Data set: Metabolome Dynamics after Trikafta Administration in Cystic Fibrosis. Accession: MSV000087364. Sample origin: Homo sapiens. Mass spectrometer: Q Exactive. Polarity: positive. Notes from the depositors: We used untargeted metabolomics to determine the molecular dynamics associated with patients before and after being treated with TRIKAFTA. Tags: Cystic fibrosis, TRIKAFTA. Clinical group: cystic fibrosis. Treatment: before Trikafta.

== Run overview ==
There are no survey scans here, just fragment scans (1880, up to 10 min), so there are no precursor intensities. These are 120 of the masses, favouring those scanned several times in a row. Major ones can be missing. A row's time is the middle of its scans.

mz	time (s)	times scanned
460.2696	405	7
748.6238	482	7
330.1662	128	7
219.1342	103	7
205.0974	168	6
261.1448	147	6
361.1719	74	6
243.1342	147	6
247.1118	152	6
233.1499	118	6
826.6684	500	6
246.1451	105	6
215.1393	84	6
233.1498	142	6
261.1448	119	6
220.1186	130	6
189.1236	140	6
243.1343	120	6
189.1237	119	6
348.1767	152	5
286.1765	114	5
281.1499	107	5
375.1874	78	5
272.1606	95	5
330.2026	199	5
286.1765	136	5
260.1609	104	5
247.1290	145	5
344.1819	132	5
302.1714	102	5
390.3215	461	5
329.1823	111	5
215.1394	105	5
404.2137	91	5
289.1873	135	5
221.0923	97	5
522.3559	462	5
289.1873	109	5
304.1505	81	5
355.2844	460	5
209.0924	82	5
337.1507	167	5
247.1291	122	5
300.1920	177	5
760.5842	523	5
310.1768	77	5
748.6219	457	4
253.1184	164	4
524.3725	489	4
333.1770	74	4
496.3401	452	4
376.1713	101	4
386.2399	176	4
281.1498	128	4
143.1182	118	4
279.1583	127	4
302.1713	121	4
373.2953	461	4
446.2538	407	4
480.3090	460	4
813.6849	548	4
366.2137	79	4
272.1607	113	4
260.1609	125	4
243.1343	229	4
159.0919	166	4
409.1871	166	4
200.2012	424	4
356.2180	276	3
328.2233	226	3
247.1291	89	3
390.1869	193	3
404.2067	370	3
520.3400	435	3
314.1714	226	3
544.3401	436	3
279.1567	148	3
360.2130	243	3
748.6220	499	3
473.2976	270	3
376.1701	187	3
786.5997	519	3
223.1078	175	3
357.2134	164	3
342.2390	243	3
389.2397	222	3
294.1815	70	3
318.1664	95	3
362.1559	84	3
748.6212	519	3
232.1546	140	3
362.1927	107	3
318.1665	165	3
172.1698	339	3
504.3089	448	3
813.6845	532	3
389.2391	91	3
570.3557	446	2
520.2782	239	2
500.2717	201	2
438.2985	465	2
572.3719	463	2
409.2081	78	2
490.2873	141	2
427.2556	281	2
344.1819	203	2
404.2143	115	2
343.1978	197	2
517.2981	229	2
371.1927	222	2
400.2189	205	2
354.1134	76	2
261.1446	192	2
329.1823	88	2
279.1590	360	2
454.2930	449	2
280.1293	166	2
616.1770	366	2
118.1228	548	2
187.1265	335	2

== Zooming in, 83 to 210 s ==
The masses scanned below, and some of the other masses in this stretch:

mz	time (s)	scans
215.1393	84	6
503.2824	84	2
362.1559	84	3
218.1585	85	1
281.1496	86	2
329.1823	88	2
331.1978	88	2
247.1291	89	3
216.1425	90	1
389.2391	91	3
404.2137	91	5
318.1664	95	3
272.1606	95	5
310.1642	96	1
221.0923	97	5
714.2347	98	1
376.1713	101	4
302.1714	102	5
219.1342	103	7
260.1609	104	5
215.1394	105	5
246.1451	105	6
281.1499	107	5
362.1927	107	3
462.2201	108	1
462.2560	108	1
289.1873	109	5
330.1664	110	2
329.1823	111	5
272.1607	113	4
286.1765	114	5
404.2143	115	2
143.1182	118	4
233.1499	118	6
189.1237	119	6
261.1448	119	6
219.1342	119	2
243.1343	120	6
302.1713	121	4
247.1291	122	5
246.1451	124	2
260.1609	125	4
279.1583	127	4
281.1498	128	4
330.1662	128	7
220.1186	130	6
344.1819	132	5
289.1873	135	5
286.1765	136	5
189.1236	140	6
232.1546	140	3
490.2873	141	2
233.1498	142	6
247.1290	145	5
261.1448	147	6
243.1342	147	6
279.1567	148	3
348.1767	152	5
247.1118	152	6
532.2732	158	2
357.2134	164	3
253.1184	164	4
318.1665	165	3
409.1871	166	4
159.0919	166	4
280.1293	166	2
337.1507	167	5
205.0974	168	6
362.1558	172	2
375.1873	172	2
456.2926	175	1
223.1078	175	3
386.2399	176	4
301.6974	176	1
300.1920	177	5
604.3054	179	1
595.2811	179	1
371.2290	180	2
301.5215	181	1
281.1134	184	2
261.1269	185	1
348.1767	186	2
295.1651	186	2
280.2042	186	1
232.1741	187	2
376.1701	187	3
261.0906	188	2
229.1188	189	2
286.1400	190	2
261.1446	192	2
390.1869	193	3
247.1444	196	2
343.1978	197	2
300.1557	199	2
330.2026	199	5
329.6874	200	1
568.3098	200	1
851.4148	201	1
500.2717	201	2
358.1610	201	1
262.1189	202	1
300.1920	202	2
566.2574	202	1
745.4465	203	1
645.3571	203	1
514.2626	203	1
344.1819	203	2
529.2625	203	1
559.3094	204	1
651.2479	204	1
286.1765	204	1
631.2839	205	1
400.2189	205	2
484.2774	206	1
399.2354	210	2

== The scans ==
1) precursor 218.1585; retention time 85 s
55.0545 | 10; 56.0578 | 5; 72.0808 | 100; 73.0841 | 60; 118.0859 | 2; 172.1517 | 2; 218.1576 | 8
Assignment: Fragments with one fitting formula: 72.0808 C4H10N+, 55.0545 C4H7+.

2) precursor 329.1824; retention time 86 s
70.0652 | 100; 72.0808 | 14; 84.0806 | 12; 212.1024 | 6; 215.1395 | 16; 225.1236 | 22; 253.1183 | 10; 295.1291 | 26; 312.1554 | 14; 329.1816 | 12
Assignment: Neutral losses: NH3 to 312.1554. [M+H]+ of C14H24N4O5; probably Asn-Pro-Val, CC(C)C(NC(=O)C1CCCN1C(=O)C(N)CC(N)=O)C(=O)O or a near isomer. Estimated probability 0.71.

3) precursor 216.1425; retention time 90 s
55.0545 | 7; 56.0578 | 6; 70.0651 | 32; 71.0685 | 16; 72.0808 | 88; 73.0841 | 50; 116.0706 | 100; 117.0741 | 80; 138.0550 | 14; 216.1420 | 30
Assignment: [M+H]+ of C10H18N2O3; probably Valylproline, CC(C)C(N)C(=O)N1CCCC1C(=O)O or a near isomer. What was isolated is the M+1 isotope of that ion. Estimated probability 0.71.

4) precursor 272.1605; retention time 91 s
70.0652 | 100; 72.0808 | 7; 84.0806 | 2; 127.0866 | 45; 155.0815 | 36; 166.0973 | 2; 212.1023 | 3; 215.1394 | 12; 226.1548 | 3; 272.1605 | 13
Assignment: Tentatively Gly-Pro-Val, CC(C)C(NC(=O)C1CCCN1C(=O)CN)C(=O)O or a related isomer (C12H21N3O4, [M+H]+). Estimated probability 0.67.

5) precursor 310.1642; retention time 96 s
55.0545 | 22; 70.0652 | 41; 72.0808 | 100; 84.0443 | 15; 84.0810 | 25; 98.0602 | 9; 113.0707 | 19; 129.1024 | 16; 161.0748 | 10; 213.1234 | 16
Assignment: Fragments with one fitting formula: 113.0707 C5H9N2O+, 84.0810 C5H10N+, 72.0808 C4H10N+, 70.0652 C4H8N+, 55.0545 C4H7+.

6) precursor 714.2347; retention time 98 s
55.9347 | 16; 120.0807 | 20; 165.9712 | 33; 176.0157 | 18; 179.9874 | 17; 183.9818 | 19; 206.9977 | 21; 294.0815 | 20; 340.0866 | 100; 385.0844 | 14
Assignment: Fragments with one fitting formula: 120.0807 C8H10N+.

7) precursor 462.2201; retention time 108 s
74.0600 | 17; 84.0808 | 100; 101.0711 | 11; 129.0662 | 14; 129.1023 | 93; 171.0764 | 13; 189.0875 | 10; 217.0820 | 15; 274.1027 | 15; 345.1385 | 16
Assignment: Fragments with one fitting formula: 171.0764 C7H11N2O3+, 129.1023 C6H13N2O+, 129.0662 C5H9N2O2+, 84.0808 C5H10N+, 74.0600 C3H8NO+. Candidate ion formulas, none certain: C18H32N5O9+, score 0.12.

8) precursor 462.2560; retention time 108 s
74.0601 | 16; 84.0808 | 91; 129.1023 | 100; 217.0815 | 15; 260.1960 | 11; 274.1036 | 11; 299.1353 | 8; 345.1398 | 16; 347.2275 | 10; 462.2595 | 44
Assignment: Ion C19H36N5O8+, likely [M+H]+ of C19H35N5O8; structure open. This scan alone may not settle the call. Estimated probability 0.91.
Candidates for C19H35N5O8 [M+H]+, with the chance of each: CC(C)CC(NC(=O)C(CCCCN)NC(=O)C(CO)NC(=O)C(N)CC(=O)O)C(=O)O (in silico), p=0.12; CCC(C)C(NC(=O)C(CCCCN)NC(=O)C(CO)NC(=O)C(N)CC(=O)O)C(=O)O (in silico), p=0.06; something else, p=0.82

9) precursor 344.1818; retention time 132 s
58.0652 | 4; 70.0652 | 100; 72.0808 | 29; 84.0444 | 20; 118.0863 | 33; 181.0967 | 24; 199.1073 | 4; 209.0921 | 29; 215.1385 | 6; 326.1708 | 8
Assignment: Ion C15H26N3O6+, likely [M+H]+ of C15H25N3O6; structure open. Estimated probability 1.00.
Candidates for C15H25N3O6 [M+H]+, with the chance of each: Glu-Pro-Val, CC(C)C(NC(=O)C1CCCN1C(=O)C(N)CCC(=O)O)C(=O)O, p=0.25; Glu-Val-Pro, CC(C)C(NC(=O)C(N)CCC(=O)O)C(=O)N1CCCC1C(=O)O, p=0.12; something else, p=0.63

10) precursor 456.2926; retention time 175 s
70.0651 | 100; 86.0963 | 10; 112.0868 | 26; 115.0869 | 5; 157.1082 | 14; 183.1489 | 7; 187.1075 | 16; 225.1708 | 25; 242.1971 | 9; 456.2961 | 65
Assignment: Fragments with one fitting formula: 157.1082 C6H13N4O+, 115.0869 C5H11N2O+, 112.0868 C5H10N3+, 86.0963 C5H12N+, 70.0651 C4H8N+.

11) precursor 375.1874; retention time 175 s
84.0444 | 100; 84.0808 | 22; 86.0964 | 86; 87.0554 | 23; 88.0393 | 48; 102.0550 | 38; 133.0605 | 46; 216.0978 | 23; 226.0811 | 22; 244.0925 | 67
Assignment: Tentatively Asn-Glu-Ile, CCC(C)C(NC(=O)C(CCC(=O)O)NC(=O)C(N)CC(N)=O)C(=O)O or a related isomer (C15H26N4O7, [M+H]+). Estimated probability 0.52.
Candidates for C15H26N4O7 [M+H]+, with the chance of each: Asn-Glu-Ile, CCC(C)C(NC(=O)C(CCC(=O)O)NC(=O)C(N)CC(N)=O)C(=O)O, p=0.34; Asn-Glu-Leu, CC(C)CC(NC(=O)C(CCC(=O)O)NC(=O)C(N)CC(N)=O)C(=O)O, p=0.03; something else, p=0.63

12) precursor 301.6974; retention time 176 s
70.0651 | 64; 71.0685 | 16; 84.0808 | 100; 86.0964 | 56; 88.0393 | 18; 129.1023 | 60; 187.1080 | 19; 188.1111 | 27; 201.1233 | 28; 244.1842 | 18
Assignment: Fragments with one fitting formula: 88.0393 C3H6NO2+, 86.0964 C5H12N+, 84.0808 C5H10N+, 70.0651 C4H8N+.

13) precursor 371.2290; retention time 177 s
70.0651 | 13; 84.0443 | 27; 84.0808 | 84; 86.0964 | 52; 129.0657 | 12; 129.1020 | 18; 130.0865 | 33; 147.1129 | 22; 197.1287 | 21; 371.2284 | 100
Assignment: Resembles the [M+H]+ spectrum of PyroGlu-Pro-Lys (NCCCCC(NC(=O)C1CCCN1C(=O)C1CCC(=O)N1)C(=O)O, m/z 355.1976); the precursor differs by +CH4. 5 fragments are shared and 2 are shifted. Likely C17H30N4O5, observed as [M+H]+. The formula is firmer than the structure.

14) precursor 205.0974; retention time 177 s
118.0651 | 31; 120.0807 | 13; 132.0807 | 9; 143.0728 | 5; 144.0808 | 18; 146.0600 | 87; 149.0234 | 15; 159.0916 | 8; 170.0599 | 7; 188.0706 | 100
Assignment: Level 2: Tryptophan | C11H12N2O2 | [M+H]+ | OC(=O)C(N)Cc1c[nH]c2ccccc12 Isomers are not excluded.

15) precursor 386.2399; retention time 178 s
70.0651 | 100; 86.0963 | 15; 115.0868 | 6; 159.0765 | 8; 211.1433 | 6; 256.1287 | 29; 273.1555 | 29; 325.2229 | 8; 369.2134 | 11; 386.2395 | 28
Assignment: Ion C17H32N5O5+, likely [M+H]+ of C17H31N5O5; structure open. Estimated probability 1.00. Likely class: Polypeptides.
Candidates for C17H31N5O5 [M+H]+, with the chance of each: CCC(C)C(N)C(=O)N1CCCC1C(=O)NC(CCCNC(N)=O)C(=O)O (in silico), p=0.22; something else, p=0.78

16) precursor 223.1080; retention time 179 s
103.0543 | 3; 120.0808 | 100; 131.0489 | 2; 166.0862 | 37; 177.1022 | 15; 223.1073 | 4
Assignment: C11H14N2O3, seen as [M+H]+. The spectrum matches Glycyl-L-phenylalanine, NCC(=O)NC(Cc1ccccc1)C(=O)O (MSI level 2). Regioisomers cannot be ruled out by MS2.

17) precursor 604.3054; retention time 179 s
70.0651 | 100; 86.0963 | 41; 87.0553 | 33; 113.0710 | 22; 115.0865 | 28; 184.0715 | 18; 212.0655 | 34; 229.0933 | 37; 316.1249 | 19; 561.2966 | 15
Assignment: Fragments with one fitting formula: 115.0865 C5H11N2O+, 113.0710 C5H9N2O+, 87.0553 C3H7N2O+, 86.0963 C5H12N+, 70.0651 C4H8N+.

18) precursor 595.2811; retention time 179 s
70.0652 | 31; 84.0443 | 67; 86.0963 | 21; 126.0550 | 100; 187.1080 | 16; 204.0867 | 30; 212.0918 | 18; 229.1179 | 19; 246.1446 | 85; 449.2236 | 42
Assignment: Neutral losses: C6H10O4 to 449.2236. Ion C24H43N4O13+, likely [M+H]+ of C24H42N4O13; structure open. Estimated probability 0.84.

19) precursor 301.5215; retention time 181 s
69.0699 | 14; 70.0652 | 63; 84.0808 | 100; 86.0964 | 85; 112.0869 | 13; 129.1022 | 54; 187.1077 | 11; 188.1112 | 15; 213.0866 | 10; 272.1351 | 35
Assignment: Fragments with one fitting formula: 86.0964 C5H12N+, 84.0808 C5H10N+, 70.0652 C4H8N+, 69.0699 C5H9+.

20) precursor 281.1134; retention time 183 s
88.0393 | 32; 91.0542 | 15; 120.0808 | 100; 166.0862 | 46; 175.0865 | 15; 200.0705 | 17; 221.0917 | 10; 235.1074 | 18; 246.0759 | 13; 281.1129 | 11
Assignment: Level 2: Asp-Phe | C13H16N2O5 | [M+H]+ | C(Cc1ccccc1)(NC(=O)C(N)CC(=O)O)C(=O)O A positional isomer or stereoisomer could give the same spectrum.

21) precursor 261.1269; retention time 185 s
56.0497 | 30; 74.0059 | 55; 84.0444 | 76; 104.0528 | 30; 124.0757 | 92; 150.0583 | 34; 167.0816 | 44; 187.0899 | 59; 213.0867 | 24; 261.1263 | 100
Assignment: Best ion formula, uncertain: C11H21N2O3S+. This scan alone may not settle the call. Estimated probability 0.69.

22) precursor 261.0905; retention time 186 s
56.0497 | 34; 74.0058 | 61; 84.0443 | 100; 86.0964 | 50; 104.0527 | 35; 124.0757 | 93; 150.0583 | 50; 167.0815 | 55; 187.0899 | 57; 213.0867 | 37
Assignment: Ion C10H17N2O4S+, likely [M+H]+ of C10H16N2O4S; structure open. Estimated probability 0.82.

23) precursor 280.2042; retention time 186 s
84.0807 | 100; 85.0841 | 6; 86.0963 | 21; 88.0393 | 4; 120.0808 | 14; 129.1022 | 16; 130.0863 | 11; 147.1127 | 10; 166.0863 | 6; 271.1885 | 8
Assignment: Fragments with one fitting formula: 147.1127 C6H15N2O2+, 120.0808 C8H10N+, 86.0963 C5H12N+, 84.0807 C5H10N+.

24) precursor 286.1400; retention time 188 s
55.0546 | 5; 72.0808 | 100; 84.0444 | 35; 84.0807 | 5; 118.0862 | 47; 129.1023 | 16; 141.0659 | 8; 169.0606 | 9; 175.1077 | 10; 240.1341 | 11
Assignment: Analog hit: Pyroglutamylvaline | CC(C)C(NC(=O)C1CCC(=O)N1)C(=O)O | [M+H]+ | delta +57.0215 | +C2H3NO. (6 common, 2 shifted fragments) That gives C12H19N3O5 ([M+H]+). The formula is firmer than the structure.

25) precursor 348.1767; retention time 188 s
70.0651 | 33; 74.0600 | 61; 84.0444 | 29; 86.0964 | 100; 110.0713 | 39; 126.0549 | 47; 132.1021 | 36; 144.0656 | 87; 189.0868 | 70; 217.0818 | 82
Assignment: Ion C14H26N3O7+, likely [M+H]+ of C14H25N3O7; structure open. Estimated probability 0.98.
Candidates for C14H25N3O7 [M+H]+, with the chance of each: Asp-Thr-Leu, CC(C)CC(NC(=O)C(NC(=O)C(N)CC(=O)O)C(C)O)C(=O)O, p=0.10; Asp-Thr-Ile, CCC(C)C(NC(=O)C(NC(=O)C(N)CC(=O)O)C(C)O)C(=O)O, p=0.08; something else, p=0.82

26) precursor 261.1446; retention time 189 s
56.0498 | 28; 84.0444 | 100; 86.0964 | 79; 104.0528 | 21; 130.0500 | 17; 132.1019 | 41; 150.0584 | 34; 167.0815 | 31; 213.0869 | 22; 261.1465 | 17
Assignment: Neutral losses: C5H7NO3 to 132.1019. Tentatively gamma-Glutamylleucine, CC(C)CC(NC(=O)CCC(N)C(=O)O)C(=O)O or a related isomer (C11H20N2O5, [M+H]+). Estimated probability 0.59. Likely class: Carboxylic acids and derivatives.

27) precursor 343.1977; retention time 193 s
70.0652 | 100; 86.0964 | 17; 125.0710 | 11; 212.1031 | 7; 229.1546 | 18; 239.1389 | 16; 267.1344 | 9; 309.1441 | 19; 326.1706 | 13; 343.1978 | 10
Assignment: Neutral losses: NH3 to 326.1706. Tentatively Asn-Pro-Ile, CCC(C)C(NC(=O)C1CCCN1C(=O)C(N)CC(N)=O)C(=O)O or a related isomer (C15H26N4O5, [M+H]+). Estimated probability 0.52.
Candidates for C15H26N4O5 [M+H]+, with the chance of each: Asn-Pro-Ile, CCC(C)C(NC(=O)C1CCCN1C(=O)C(N)CC(N)=O)C(=O)O, p=0.14; Asn-Pro-Leu, CC(C)CC(NC(=O)C1CCCN1C(=O)C(N)CC(N)=O)C(=O)O, p=0.08; something else, p=0.78

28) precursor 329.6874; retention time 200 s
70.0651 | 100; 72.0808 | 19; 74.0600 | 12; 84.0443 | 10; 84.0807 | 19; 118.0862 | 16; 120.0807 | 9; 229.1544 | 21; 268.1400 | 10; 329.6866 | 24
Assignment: Fragments with one fitting formula: 118.0862 C5H12NO2+, 84.0807 C5H10N+, 74.0600 C3H8NO+, 72.0808 C4H10N+, 70.0651 C4H8N+.

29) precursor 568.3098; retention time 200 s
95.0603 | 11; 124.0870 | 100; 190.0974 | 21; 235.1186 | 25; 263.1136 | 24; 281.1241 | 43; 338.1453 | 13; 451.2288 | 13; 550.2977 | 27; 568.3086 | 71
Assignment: Ion C25H42N7O8+, likely [M+H]+ of C25H41N7O8; structure open. Estimated probability 0.99. Likely class: Polypeptides.

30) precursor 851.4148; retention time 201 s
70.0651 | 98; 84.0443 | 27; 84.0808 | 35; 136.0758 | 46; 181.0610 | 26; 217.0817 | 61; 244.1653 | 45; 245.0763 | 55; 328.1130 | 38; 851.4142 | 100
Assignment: Ion C38H59N8O14+, likely [M+H]+ of C38H58N8O14; structure open. Estimated probability 0.94.
Candidates for C38H58N8O14 [M+H]+, with the chance of each: CC(C)C(NC(=O)C(Cc1ccc(O)cc1)NC(=O)C(NC(=O)C(CCC(=O)O)NC(=O)C(N)CC(=O)O)C(C)O)C(=O)N1CCCC1C(=O)NC(CCCCN)C(=O)O (in silico), p=0.15; something else, p=0.85

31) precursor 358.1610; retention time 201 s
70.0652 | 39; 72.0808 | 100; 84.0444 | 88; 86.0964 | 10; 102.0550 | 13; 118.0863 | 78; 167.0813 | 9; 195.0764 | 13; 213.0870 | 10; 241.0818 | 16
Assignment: Ion formula C15H24N3O7+; adduct and structure open. Estimated probability 1.00.

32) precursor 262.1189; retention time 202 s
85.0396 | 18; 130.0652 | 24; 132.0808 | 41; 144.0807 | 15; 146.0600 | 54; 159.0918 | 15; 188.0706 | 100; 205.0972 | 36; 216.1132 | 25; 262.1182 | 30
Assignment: Neutral losses: CH2O2 to 216.1132. Tentatively Glycyl-tryptophan, NCC(=O)NC(Cc1c[nH]c2ccccc12)C(=O)O or a related isomer (C13H15N3O3, [M+H]+). Estimated probability 0.68. Likely class: Carboxylic acids and derivatives.

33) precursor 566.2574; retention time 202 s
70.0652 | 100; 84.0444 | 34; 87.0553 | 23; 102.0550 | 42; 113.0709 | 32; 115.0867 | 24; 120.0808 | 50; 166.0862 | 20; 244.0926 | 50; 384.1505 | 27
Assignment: Ion C24H36N7O9+, likely [M+H]+ of C24H35N7O9; structure open. Estimated probability 0.99.
Candidates for C24H35N7O9 [M+H]+, with the chance of each: NC(=O)CC(N)C(=O)NC(CCC(=O)O)C(=O)NC(CCCNC(N)=O)C(=O)NC(Cc1ccccc1)C(=O)O (in silico), p=0.23; something else, p=0.77

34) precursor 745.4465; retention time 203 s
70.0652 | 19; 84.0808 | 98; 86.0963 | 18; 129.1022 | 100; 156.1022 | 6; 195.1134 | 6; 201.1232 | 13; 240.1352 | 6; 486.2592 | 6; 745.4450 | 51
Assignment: Ion C33H61N8O11+, likely [M+H]+ of C33H60N8O11; structure open. Estimated probability 0.98.

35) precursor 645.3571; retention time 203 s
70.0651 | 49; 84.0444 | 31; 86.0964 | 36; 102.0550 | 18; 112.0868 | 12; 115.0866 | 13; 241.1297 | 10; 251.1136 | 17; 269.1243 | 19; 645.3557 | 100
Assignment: Ion C27H49N8O10+, likely [M+H]+ of C27H48N8O10; structure open. Estimated probability 0.97.

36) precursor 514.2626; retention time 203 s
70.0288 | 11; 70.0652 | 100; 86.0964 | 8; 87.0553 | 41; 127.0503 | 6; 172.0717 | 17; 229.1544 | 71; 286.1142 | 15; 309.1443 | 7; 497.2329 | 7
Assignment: Ion C21H36N7O8+, likely [M+H]+ of C21H35N7O8; structure open. Estimated probability 0.97.

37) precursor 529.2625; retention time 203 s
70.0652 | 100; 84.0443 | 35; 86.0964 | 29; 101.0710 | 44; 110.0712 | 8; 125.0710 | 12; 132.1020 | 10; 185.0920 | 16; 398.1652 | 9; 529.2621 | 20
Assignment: Fragments with one fitting formula: 125.0710 C6H9N2O+, 101.0710 C4H9N2O+, 86.0964 C5H12N+, 84.0443 C4H6NO+, 70.0652 C4H8N+. Candidate ion formulas, none certain: C22H37N6O9+, score 0.17.

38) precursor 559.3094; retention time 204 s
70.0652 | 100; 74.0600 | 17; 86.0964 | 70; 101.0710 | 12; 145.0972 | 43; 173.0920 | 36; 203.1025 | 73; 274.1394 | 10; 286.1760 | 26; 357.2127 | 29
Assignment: Ion C24H43N6O9+, likely [M+H]+ of C24H42N6O9; structure open. Estimated probability 0.97.
Candidates for C24H42N6O9 [M+H]+, with the chance of each: CC(C)CC(NC(=O)C(C)NC(=O)C(N)C(C)O)C(=O)NC(C)C(=O)N1CCCC1C(=O)NC(CO)C(=O)O (in silico), p=0.11; something else, p=0.89

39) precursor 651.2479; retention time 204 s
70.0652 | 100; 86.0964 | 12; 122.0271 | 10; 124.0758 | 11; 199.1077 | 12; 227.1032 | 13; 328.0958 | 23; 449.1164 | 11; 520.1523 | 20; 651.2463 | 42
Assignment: Ion C34H32FN8O5+; neutral C34H31FN8O5, RDBE 23; structure open.

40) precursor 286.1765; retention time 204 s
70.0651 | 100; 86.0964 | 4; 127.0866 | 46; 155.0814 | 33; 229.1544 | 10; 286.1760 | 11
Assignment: Ion formula C13H24N3O4+; adduct and structure open. Estimated probability 1.00.

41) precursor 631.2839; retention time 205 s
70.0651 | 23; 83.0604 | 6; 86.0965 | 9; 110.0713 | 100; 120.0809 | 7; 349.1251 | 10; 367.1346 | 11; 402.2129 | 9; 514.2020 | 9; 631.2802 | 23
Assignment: Ion C28H39N8O9+, likely [M+H]+ of C28H38N8O9; structure open. Estimated probability 0.99.
Candidates for C28H38N8O9 [M+H]+, with the chance of each: CC(C)C(NC(=O)C(Cc1ccccc1)NC(=O)C(Cc1cnc[nH]1)NC(=O)C(CC(=O)O)NC(=O)C(N)CC(N)=O)C(=O)O (in silico), p=0.21; something else, p=0.79

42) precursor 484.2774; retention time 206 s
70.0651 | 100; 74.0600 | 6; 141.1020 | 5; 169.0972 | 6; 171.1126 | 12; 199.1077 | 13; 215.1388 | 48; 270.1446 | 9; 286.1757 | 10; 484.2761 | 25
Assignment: Ion C22H38N5O7+, likely [M+H]+ of C22H37N5O7; structure open. Estimated probability 0.97.
Candidates for C22H37N5O7 [M+H]+, with the chance of each: CC(NC(=O)C1CCCN1C(=O)C(N)C(C)O)C(=O)N1CCCC1C(=O)NC(C(=O)O)C(C)C (in silico), p=0.22; something else, p=0.78

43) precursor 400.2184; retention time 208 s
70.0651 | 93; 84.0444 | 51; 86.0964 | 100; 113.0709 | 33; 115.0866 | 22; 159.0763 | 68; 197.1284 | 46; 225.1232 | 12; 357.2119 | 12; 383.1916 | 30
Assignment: Level 3: related to the [M+H]+ ion of Pyroglutamylisoleucylarginine, CCC(C)C(NC(=O)C1CCC(=O)N1)C(=O)NC(CCCN=C(N)N)C(=O)O, with +O -HN (+0.9840 Da). 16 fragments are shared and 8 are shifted. So [M+H]+ of C17H29N5O6. Suggests NH replaced by O (such as amide to acid). The link is tentative.

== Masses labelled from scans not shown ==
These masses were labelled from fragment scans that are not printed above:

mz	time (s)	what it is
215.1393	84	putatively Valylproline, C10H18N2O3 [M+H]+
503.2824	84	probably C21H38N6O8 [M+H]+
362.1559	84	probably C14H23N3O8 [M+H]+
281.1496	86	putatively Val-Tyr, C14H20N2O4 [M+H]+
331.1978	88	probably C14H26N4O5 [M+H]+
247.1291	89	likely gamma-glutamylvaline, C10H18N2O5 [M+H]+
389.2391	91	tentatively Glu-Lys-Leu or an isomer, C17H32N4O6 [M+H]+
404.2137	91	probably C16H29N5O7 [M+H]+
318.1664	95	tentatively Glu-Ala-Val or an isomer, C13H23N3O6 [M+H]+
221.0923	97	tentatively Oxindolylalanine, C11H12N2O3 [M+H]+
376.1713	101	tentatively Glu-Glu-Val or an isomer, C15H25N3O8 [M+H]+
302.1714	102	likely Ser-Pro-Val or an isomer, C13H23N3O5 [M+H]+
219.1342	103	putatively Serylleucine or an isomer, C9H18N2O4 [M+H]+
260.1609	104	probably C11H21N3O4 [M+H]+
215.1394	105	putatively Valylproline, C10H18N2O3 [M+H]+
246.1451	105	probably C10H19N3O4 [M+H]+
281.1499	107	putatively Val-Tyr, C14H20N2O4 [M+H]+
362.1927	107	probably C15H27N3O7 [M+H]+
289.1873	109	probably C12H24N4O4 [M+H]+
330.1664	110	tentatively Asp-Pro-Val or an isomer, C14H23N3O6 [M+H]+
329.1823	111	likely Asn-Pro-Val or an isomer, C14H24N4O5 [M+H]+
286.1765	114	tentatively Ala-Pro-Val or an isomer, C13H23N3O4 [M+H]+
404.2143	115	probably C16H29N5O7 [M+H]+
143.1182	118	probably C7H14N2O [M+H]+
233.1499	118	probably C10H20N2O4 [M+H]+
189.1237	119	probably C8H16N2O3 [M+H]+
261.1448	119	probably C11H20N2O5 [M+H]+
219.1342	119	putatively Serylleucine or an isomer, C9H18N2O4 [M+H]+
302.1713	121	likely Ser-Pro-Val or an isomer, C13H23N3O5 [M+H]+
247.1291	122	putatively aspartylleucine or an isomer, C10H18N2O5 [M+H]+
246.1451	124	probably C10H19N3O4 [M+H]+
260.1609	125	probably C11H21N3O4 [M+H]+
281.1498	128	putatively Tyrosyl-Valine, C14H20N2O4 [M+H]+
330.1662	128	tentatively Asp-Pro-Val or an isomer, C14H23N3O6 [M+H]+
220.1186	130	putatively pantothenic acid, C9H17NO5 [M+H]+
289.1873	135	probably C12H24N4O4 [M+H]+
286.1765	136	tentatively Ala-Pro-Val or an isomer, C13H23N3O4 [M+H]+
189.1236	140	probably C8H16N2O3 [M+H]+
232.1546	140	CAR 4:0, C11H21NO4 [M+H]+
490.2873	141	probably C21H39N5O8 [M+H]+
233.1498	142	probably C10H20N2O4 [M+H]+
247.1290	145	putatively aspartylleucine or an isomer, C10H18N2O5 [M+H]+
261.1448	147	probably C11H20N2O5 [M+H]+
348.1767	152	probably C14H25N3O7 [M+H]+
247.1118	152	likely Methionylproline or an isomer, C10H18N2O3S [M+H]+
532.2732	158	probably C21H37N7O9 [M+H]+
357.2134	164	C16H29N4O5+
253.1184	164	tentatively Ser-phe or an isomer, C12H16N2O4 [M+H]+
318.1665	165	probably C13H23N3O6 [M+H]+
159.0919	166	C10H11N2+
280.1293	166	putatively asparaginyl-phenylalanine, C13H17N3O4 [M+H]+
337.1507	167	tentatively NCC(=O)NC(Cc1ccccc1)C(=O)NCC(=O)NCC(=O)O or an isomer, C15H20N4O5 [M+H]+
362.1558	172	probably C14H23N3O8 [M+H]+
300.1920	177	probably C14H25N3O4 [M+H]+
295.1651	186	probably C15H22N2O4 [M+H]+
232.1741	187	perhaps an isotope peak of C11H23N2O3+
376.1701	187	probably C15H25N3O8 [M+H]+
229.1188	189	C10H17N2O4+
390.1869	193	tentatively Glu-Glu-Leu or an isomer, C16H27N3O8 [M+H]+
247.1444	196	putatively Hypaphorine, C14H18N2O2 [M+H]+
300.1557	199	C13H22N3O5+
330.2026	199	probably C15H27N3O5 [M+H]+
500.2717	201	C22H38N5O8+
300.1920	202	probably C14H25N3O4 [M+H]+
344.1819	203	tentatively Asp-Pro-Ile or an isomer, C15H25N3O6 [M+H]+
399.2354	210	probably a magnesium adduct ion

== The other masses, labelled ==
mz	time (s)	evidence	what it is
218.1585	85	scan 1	unlabelled
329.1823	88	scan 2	likely Asn-Pro-Val or an isomer, C14H24N4O5 [M+H]+
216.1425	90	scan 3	perhaps an isotope peak of C10H19N2O3+
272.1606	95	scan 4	tentatively Gly-Pro-Val or an isomer, C12H21N3O4 [M+H]+
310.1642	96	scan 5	unlabelled
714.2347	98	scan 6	unlabelled
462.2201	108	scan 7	unlabelled
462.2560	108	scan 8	probably C19H35N5O8 [M+H]+
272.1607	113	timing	probably [M+H-NH3]+ of the molecule that gives 289.1873 (C12H24N4O4)
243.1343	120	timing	probably [M+H-NH3]+ of the molecule that gives 260.1609 (C11H21N3O4)
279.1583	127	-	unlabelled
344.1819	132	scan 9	probably C15H25N3O6 [M+H]+
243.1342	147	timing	probably [M+H-H2O]+ of the molecule that gives 261.1448 (C11H20N2O5)
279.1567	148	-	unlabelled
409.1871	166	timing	probably [2M+H]+ of the molecule that gives 205.0974 (putatively Tryptophan)
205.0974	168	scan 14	putatively Tryptophan, C11H12N2O2 [M+H]+
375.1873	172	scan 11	tentatively Asn-Glu-Ile or an isomer, C15H26N4O7 [M+H]+
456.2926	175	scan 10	unlabelled
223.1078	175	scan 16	putatively Glycyl-L-phenylalanine, C11H14N2O3 [M+H]+
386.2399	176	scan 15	probably C17H31N5O5 [M+H]+
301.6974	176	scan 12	unlabelled
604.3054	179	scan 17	unlabelled
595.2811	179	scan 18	probably C24H42N4O13 [M+H]+
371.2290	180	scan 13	probably C17H30N4O5 [M+H]+
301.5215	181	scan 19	unlabelled
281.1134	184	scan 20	putatively Asp-Phe, C13H16N2O5 [M+H]+
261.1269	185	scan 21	tentatively C11H21N2O3S+
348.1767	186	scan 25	probably C14H25N3O7 [M+H]+
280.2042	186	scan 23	unlabelled
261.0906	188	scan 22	probably C10H16N2O4S [M+H]+
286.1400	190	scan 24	probably C12H19N3O5 [M+H]+
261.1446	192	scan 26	tentatively gamma-Glutamylleucine or an isomer, C11H20N2O5 [M+H]+
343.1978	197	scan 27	tentatively Asn-Pro-Ile or an isomer, C15H26N4O5 [M+H]+
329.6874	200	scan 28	unlabelled
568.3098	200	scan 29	probably C25H41N7O8 [M+H]+
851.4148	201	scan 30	probably C38H58N8O14 [M+H]+
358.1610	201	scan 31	C15H24N3O7+
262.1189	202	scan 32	tentatively Glycyl-tryptophan or an isomer, C13H15N3O3 [M+H]+
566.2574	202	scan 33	probably C24H35N7O9 [M+H]+
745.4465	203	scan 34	probably C33H60N8O11 [M+H]+
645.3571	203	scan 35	probably C27H48N8O10 [M+H]+
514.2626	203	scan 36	probably C21H35N7O8 [M+H]+
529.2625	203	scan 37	unlabelled
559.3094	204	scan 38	probably C24H42N6O9 [M+H]+
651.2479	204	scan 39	C34H32FN8O5+
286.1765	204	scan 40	C13H24N3O4+
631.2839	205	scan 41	probably C28H38N8O9 [M+H]+
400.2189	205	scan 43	probably C17H29N5O6 [M+H]+
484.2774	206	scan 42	probably C22H37N5O7 [M+H]+

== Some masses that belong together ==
- At 109 s, 2 masses probably come from one molecule, C12H24N4O4: 289.1873 [M+H]+ and 272.1607 [M+H-NH3]+.
- At 125 s, 2 masses probably come from one molecule, C11H21N3O4: 260.1609 [M+H]+ and 243.1343 [M+H-NH3]+.
- At 147 s, 2 masses probably come from one molecule, C11H20N2O5: 261.1448 [M+H]+ and 243.1342 [M+H-H2O]+.
- At 168 s, 2 masses probably come from one molecule, putatively Tryptophan (C11H12N2O2): 205.0974 [M+H]+ and 409.1871 [2M+H]+.